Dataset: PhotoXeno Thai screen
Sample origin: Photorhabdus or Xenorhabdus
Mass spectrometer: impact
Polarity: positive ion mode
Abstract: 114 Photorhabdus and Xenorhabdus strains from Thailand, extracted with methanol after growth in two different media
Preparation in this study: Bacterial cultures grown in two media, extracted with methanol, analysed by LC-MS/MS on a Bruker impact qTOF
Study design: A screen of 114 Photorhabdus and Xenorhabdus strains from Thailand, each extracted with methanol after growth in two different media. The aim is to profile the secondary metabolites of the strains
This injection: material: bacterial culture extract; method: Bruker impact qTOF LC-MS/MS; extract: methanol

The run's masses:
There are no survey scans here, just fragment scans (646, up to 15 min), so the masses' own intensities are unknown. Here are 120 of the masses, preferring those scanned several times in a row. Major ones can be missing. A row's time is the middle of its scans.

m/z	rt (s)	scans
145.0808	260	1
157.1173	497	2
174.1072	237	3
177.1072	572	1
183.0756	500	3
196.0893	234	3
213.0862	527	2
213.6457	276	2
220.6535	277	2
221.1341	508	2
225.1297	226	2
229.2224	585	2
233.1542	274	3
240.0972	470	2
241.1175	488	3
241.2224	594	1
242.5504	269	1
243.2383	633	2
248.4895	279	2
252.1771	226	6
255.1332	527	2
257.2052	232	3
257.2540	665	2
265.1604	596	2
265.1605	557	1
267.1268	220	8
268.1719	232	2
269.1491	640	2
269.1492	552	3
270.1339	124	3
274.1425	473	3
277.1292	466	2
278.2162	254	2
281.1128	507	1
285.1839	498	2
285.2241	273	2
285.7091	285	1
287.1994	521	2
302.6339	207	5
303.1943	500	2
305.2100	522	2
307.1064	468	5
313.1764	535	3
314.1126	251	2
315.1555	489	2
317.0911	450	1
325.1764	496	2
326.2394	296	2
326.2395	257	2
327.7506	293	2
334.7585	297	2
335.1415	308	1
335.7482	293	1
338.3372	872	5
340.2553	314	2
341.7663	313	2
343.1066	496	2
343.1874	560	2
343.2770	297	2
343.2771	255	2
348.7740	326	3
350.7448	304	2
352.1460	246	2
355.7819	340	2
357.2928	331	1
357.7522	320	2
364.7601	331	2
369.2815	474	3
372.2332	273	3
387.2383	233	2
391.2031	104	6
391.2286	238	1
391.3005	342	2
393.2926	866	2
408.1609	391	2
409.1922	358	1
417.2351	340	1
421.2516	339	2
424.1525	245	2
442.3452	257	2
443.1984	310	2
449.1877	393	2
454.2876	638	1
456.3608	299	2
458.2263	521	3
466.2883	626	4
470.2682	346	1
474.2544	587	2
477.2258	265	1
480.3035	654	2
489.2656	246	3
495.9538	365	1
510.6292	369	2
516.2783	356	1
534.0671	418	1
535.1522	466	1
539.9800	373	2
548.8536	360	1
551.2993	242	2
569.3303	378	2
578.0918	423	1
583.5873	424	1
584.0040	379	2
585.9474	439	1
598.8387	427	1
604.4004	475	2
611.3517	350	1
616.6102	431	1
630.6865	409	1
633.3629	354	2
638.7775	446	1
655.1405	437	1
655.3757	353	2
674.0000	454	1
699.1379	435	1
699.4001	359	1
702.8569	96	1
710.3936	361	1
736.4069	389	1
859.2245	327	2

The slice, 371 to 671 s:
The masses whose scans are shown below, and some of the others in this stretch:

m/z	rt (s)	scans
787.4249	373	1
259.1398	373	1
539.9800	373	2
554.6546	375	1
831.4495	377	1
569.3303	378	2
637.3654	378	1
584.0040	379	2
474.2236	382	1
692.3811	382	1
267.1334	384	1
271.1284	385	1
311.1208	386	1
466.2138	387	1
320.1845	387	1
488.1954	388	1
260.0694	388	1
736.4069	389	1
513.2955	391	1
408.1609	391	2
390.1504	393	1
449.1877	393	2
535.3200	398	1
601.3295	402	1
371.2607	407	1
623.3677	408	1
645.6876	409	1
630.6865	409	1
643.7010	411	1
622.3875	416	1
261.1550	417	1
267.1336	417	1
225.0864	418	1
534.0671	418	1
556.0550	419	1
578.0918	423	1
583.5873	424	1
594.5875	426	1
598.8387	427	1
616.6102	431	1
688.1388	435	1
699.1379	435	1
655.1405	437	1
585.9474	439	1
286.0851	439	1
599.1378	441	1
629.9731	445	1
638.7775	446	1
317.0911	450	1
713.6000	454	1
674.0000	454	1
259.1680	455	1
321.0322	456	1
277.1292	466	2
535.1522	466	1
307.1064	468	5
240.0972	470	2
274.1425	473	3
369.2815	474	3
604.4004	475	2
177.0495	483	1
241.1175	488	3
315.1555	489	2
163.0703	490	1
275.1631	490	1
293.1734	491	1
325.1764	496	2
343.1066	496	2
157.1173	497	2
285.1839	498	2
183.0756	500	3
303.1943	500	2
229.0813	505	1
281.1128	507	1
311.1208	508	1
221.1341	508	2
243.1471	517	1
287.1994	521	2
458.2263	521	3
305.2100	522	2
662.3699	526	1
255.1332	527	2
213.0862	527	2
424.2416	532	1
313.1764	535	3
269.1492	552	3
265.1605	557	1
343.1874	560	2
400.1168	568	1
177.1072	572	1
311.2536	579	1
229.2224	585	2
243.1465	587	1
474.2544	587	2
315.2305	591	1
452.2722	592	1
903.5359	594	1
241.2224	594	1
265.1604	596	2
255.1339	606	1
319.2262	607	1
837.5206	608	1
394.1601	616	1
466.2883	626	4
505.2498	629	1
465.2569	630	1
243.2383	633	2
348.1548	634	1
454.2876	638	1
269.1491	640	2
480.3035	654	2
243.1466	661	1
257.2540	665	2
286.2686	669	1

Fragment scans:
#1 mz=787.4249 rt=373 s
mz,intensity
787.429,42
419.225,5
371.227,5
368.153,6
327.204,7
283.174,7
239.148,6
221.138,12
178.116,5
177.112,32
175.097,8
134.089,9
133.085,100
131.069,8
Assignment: Assigned ions: 221.138 C10H21O5+, 131.069 C6H11O3+. Tentative composition C36H67O18+. (p = 0.77)

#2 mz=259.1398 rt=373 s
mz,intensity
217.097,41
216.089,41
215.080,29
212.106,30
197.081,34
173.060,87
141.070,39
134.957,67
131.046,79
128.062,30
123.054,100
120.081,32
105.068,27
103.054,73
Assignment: Tentatively lumizinone A, CC(C)Cc1ncc(Cc2ccc(O)cc2)[nH]c1=O (C15H18N2O2, [M+H]+). This scan alone may not settle the call. (p = 0.68).
Possible structures for C15H18N2O2 [M+H]+ (probability): lumizinone A, CC(C)Cc1ncc(Cc2ccc(O)cc2)[nH]c1=O (0.68); other (0.32)

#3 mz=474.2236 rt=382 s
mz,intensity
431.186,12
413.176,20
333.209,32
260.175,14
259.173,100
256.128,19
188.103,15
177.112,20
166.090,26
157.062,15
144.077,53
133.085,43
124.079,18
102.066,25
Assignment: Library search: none. No formula scored well. Neutral losses: C2H8NO4P to 333.209.

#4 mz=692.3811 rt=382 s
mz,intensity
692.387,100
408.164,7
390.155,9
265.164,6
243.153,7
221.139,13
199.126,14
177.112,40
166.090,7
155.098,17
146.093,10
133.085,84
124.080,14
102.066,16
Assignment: Tentative composition C33H58NO14+. This scan alone may not settle the call. (p = 0.79)

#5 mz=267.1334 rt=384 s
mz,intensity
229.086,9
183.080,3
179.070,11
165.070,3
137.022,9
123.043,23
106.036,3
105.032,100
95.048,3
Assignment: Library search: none. Ranked ion formulas (unconfirmed): C13H19N2O4+, score 0.49.

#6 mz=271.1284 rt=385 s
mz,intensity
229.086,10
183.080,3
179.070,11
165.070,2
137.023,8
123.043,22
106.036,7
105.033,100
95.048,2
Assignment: Fragments: 123.043 C7H7O2+, 105.033 C7H5O+. Tentative composition C15H20NaO3+. (p = 0.51)

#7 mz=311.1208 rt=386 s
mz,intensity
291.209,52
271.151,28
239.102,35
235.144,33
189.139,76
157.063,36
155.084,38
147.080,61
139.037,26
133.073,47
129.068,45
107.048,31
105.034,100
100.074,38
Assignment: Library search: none. Ranked ion formulas (unconfirmed): C14H19N2O6+, score 0.20.

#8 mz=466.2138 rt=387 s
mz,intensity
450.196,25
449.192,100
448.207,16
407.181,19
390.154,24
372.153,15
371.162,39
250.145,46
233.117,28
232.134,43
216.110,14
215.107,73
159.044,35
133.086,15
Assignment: Peaks explained: 449.192 C22H29N2O8+, 215.107 C14H15O2+. [M+NH4]+ of C22H28N2O8; a weak lead is CC(=O)NC1CC(=O)OC1C(O)C(=O)NC(CC(C)C)C1Cc2cccc(O)c2C(=O)O1 or something close to it. (p = 0.51).
Possible structures (probability): CC(=O)NC1CC(=O)OC1C(O)C(=O)NC(CC(C)C)C1Cc2cccc(O)c2C(=O)O1 as [M+NH4]+ (0.38); CC(=O)NC(CC(N)=O)C(O)C(O)C(=O)NC(CC(C)C)C1Cc2cccc(O)c2C(=O)O1 as [M+H]+ (0.14); other (0.48)

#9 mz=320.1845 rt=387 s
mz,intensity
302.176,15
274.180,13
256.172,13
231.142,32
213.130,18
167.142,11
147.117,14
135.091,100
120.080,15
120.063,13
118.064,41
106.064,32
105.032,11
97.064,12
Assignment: Tentative composition C15H30NO4S+. This scan alone may not settle the call. (p = 0.65)

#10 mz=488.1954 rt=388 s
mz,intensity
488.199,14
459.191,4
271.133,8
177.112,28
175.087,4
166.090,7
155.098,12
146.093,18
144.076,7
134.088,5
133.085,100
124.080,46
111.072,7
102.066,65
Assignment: Likely formula C22H31N3O8 ([M+Na]+, ion C22H31N3NaO8+). Another ion of the same compound would help confirm this. (p = 0.80)

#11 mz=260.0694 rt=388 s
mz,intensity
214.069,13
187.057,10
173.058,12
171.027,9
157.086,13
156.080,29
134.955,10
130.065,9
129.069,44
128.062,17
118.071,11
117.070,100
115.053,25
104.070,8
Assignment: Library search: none. Ranked ion formulas (unconfirmed): C14H14NO2S+, score 0.34. Small ions: 104.070 C4H10NO2+.

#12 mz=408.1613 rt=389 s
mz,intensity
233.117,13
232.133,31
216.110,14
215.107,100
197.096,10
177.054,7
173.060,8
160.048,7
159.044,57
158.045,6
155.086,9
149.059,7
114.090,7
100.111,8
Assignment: Likely formula C20H25NO8 ([M+H]+, ion C20H26NO8+). (p = 0.96).
Possible structures for C20H25NO8 [M+H]+ (probability): CC(C)CC(NC(=O)C(O)C1OC(=O)CC1O)C1Cc2cccc(O)c2C(=O)O1 (in silico) (0.17); other (0.83)

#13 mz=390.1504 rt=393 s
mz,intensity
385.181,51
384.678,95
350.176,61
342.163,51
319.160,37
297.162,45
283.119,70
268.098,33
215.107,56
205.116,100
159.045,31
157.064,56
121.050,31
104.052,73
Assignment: Tentative composition C20H24NO7+. This scan alone may not settle the call.

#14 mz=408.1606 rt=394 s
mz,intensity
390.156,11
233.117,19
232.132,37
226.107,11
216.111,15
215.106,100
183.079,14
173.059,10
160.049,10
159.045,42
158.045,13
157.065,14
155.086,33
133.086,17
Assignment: Likely formula C20H25NO8 ([M+H]+, ion C20H26NO8+). This scan alone may not settle the call. (p = 0.91).
Possible structures for C20H25NO8 [M+H]+ (probability): CC(C)CC(NC(=O)C(O)C1OC(=O)CC1O)C1Cc2cccc(O)c2C(=O)O1 (in silico) (0.15); other (0.85)

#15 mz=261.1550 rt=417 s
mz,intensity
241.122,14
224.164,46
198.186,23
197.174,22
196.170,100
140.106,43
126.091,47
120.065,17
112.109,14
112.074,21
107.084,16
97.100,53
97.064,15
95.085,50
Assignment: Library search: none. No formula scored well. Small ions: 97.100 C7H13+.

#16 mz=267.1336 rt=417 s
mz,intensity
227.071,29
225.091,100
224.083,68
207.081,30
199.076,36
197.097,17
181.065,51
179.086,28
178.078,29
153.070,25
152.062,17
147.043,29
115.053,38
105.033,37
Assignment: Probably not a sample metabolite as such: calcium adduct ion, CaC9H25NO5+. (p = 0.60)

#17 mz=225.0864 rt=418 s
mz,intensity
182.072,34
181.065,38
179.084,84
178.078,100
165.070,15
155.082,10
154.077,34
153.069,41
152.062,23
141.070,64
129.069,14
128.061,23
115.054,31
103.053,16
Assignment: Likely formula C15H12O2 ([M+H]+, ion C15H13O2+). (p = 0.73)

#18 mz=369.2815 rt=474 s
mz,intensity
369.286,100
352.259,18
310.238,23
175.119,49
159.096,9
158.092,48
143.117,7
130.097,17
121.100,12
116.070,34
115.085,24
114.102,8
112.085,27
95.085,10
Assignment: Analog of FA 14:1 amide of arginine; mass difference -14.0157, -CH2. (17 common, 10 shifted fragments) That gives C19H36N4O3 ([M+H]+). Probably one CH2 fewer (demethylated form or lower homolog); the site is not known. The scaffold is a hypothesis.

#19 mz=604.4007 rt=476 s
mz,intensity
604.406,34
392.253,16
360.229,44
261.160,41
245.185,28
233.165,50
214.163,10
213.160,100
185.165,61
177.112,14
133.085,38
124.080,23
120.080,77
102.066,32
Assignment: Likely formula C32H53N5O6 ([M+H]+, ion C32H54N5O6+). (p = 0.98)

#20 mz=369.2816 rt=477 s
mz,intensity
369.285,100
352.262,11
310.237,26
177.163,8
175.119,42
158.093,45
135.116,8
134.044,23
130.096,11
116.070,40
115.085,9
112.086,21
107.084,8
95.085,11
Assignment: Assigned ions: 175.119 C6H15N4O2+, 116.070 C5H10NO2+. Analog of Arg-C11:0 (CCCCCCCCCCC(=O)NC(CCCN=C(N)N)C(=O)O); mass difference +26.0157, +C2H2. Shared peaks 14, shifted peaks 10. That gives C19H36N4O3 ([M+H]+). The formula is firmer than the structure.

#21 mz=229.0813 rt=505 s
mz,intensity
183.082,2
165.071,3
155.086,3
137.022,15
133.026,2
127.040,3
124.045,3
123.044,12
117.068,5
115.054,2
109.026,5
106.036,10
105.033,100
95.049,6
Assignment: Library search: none. Ranked ion formulas (unconfirmed): C9H13N2O5+, score 0.37.

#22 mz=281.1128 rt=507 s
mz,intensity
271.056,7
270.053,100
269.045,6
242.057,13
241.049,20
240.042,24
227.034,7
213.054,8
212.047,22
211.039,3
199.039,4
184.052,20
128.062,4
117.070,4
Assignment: Likely metal adduct ion. (p = 0.71)

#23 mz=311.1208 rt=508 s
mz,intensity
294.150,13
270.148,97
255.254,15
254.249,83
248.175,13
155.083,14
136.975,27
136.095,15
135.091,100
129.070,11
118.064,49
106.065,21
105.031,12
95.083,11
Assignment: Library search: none. No formula scored well. Neutral losses: C6H8O6 to 135.091.

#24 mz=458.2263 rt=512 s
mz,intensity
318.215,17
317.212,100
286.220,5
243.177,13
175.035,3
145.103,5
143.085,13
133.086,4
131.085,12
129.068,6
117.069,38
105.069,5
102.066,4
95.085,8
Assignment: LPE 17:5, C22H36NO7P, [M+H]+; lysophosphatidylethanolamine by its class-specific fragments. The chain is known only by its carbons and double bonds.

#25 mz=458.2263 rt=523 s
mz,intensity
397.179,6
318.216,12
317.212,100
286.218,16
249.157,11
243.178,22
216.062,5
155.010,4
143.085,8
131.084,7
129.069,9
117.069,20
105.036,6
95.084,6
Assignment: lysophosphatidylethanolamine; LPE 17:5; C22H36NO7P; [M+H]+.

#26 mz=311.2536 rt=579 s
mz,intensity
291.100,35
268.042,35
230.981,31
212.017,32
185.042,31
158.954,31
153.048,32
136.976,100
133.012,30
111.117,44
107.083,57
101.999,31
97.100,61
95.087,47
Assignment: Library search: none. No formula scored well. Small ions: 111.117 C8H15+, 97.100 C7H13+, 95.087 C7H11+.

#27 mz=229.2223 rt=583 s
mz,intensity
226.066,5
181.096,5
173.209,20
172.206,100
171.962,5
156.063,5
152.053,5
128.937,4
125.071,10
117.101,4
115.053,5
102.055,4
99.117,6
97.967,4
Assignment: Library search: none. No formula scored well.

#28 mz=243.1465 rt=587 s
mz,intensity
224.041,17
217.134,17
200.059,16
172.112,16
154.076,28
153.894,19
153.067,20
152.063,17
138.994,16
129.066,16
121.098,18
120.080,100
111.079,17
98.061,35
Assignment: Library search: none. Ranked ion formulas (unconfirmed): C15H19N2O+, score 0.83. The first would be C15H18N2O as [M+H]+.

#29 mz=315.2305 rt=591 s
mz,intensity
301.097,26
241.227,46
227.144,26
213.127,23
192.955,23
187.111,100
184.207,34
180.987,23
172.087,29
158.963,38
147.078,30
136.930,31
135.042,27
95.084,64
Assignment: Tentative composition C21H31O2+. Some main peaks are unassigned, so the spectrum may be mixed.

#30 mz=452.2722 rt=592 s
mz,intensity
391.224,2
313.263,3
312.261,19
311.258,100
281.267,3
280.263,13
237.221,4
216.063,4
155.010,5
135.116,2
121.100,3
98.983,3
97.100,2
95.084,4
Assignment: [M+H]+ of LPE 16:1, C21H42NO7P (rule-based lipid annotation). Double-bond position and branching are not determined.

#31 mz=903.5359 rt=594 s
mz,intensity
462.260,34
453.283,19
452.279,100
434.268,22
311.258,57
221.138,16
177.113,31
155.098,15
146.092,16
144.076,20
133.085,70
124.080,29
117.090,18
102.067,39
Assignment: Comes out with scan 30, and together they fit one molecule, C21H42NO7P, as [M+H]+ there and [2M+H]+ here. So this ion is probably C42H85N2O14P2+.

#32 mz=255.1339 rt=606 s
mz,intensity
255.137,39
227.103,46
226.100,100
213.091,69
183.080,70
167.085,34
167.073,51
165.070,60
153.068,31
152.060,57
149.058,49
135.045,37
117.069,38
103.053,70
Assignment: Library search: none. Ranked ion formulas (unconfirmed): C17H19O2+, score 0.41.

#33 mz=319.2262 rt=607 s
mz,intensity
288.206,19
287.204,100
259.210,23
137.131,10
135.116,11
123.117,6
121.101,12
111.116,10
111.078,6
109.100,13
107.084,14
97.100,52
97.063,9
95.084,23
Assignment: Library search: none. Ranked ion formulas (unconfirmed): C17H35O3S+, score 0.45. Small ions: 123.117 C9H15+, 111.116 C8H15+, 97.100 C7H13+.

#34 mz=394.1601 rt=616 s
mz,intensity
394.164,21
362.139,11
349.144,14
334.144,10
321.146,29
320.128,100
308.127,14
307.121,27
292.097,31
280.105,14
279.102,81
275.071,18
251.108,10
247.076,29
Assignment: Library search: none. Ranked ion formulas (unconfirmed): C23H24NO5+, score 0.29.

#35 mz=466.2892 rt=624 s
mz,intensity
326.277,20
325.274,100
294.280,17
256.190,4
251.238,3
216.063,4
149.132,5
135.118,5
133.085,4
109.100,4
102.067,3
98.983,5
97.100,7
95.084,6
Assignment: lysophosphatidylethanolamine; LPE 17:1; C22H44NO7P; [M+H]+.

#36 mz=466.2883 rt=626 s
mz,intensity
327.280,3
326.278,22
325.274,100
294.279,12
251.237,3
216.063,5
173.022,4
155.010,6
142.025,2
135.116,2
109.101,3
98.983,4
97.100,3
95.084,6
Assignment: Level 3: LPE 17:1 | C22H44NO7P | [M+H]+.

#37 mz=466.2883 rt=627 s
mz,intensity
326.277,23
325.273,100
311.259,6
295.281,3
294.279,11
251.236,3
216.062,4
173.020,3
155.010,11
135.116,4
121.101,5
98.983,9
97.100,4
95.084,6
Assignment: Assigned ions: 325.273 C20H37O3+, 294.279 C19H36NO+. LPE 17:1, C22H44NO7P, [M+H]+; lysophosphatidylethanolamine by its class-specific fragments.

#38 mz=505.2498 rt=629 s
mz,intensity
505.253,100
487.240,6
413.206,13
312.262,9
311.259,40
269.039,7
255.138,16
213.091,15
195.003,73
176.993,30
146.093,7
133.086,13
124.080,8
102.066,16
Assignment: Likely formula C22H43O9P ([M+Na]+, ion C22H43NaO9P+). (p = 0.98) Class: Glycerophospholipids.

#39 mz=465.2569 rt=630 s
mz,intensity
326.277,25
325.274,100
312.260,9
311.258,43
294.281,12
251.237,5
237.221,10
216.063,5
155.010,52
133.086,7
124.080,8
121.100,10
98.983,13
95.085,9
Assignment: Tentative composition C22H42O8P+. (p = 0.61)

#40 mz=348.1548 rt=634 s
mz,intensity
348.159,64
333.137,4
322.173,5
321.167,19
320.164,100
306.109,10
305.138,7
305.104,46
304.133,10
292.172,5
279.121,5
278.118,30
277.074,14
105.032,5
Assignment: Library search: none. Ranked ion formulas (unconfirmed): C22H22NO3+, score 0.17.

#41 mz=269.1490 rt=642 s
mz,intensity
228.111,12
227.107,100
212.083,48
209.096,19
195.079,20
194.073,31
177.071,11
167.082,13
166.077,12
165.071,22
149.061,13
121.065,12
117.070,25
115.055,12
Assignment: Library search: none. Ranked ion formulas (unconfirmed): C18H21O2+, score 0.25.

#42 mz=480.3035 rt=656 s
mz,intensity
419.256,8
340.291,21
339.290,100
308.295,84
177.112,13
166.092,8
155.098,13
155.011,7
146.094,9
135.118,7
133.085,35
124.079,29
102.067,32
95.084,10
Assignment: Peaks explained: 339.290 C21H39O3+, 308.295 C20H38NO+, 146.094 C10H12N+, 95.084 C7H11+. lysophosphatidylethanolamine; LPE 18:1; C23H46NO7P; [M+H]+. Double-bond position and branching are not determined.

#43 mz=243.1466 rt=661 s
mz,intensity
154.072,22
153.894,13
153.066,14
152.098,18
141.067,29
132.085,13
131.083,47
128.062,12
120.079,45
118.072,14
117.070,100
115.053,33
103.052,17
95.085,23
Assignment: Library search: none. Ranked ion formulas (unconfirmed): C15H19N2O+, score 0.71. The first would be C15H18N2O as [M+H]+.

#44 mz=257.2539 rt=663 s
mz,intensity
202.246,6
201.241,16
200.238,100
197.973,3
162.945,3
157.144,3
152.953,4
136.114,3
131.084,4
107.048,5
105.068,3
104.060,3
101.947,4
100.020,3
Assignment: Likely formula C15H32N2O ([M+H]+, ion C15H33N2O+). This scan alone may not settle the call. (p = 0.72)

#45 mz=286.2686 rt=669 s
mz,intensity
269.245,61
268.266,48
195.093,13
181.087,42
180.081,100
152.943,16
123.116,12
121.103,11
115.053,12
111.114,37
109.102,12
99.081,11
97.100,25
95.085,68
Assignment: Tentative composition C17H36NO2+.

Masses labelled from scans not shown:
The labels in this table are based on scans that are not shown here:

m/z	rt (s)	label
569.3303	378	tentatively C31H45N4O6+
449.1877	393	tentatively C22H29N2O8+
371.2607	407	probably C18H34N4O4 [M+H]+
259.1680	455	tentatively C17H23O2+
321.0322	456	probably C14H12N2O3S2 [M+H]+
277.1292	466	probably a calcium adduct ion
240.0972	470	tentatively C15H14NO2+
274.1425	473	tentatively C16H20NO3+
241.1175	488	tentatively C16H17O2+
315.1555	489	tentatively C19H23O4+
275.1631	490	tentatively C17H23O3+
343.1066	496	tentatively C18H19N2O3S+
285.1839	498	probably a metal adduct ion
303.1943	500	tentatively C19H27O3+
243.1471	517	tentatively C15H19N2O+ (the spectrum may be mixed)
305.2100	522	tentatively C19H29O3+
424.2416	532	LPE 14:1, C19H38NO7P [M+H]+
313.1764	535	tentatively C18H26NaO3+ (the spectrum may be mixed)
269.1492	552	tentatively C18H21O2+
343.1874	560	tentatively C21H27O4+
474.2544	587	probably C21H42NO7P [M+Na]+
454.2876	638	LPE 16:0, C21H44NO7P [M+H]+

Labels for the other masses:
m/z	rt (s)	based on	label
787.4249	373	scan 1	tentatively C36H67O18+
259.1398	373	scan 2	tentatively lumizinone A, C15H18N2O2 [M+H]+
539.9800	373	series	probably an ethoxylated polymer, in a series with steps of C2H4O
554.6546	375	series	probably an ethoxylated polymer, in a series with steps of C2H4O
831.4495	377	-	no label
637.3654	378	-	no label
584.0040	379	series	probably an ethoxylated polymer, in a series with steps of C2H4O
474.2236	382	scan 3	no label
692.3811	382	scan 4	tentatively C33H58NO14+
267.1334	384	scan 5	no label
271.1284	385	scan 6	tentatively C15H20NaO3+
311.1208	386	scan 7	no label
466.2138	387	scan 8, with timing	tentatively CC(=O)NC1CC(=O)OC1C(O)C(=O)NC(CC(C)C)C1Cc2cccc(O)c2C(=O)O1 or an isomer, C22H28N2O8 [M+NH4]+, though it may just be [M+H]+ of the molecule that gives 488.1954 (C22H31N3O8)
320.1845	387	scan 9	tentatively C15H30NO4S+
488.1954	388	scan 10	probably C22H31N3O8 [M+Na]+
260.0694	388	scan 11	no label
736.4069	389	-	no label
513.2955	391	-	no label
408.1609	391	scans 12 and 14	probably C20H25NO8 [M+H]+
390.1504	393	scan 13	tentatively C20H24NO7+
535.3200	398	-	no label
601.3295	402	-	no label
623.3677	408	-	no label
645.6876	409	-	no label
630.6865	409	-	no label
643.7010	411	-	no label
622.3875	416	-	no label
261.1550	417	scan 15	no label
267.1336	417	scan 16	probably a calcium adduct ion
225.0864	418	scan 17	probably C15H12O2 [M+H]+
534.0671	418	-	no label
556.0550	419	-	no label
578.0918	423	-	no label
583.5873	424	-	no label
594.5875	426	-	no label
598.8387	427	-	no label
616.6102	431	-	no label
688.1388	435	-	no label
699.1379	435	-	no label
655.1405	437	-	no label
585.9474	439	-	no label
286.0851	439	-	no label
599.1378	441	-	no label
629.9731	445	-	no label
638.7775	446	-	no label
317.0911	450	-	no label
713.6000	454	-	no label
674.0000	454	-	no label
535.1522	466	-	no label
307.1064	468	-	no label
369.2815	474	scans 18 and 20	probably C19H36N4O3 [M+H]+
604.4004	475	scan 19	probably C32H53N5O6 [M+H]+
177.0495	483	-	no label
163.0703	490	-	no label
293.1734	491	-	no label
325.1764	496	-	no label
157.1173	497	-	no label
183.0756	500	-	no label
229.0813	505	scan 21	no label
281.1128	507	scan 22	probably a metal adduct ion
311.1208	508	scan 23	no label
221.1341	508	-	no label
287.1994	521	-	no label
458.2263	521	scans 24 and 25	LPE 17:5, C22H36NO7P [M+H]+
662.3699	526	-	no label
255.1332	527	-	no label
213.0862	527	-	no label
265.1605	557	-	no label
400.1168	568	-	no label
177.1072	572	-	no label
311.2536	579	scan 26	no label
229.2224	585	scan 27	no label
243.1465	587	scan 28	no label
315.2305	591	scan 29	tentatively C21H31O2+ (the spectrum may be mixed)
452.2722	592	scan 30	LPE 16:1, C21H42NO7P [M+H]+
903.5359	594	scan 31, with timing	probably [2M+H]+ of the molecule that gives 452.2722 (LPE 16:1)
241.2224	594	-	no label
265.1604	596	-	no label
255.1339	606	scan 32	no label
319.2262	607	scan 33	no label
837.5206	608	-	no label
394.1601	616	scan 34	no label
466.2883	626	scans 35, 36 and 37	LPE 17:1, C22H44NO7P [M+H]+
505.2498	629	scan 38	probably C22H43O9P [M+Na]+
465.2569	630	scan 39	tentatively C22H42O8P+
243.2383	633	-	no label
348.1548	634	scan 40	no label
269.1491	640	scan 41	no label
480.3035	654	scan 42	LPE 18:1, C23H46NO7P [M+H]+
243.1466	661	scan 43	no label
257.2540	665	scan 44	probably C15H32N2O [M+H]+
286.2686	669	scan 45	tentatively C17H36NO2+

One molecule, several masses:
- At 592 s, 2 masses probably come from one molecule, LPE 16:1 (C21H42NO7P): 452.2722 [M+H]+ and 903.5359 [2M+H]+.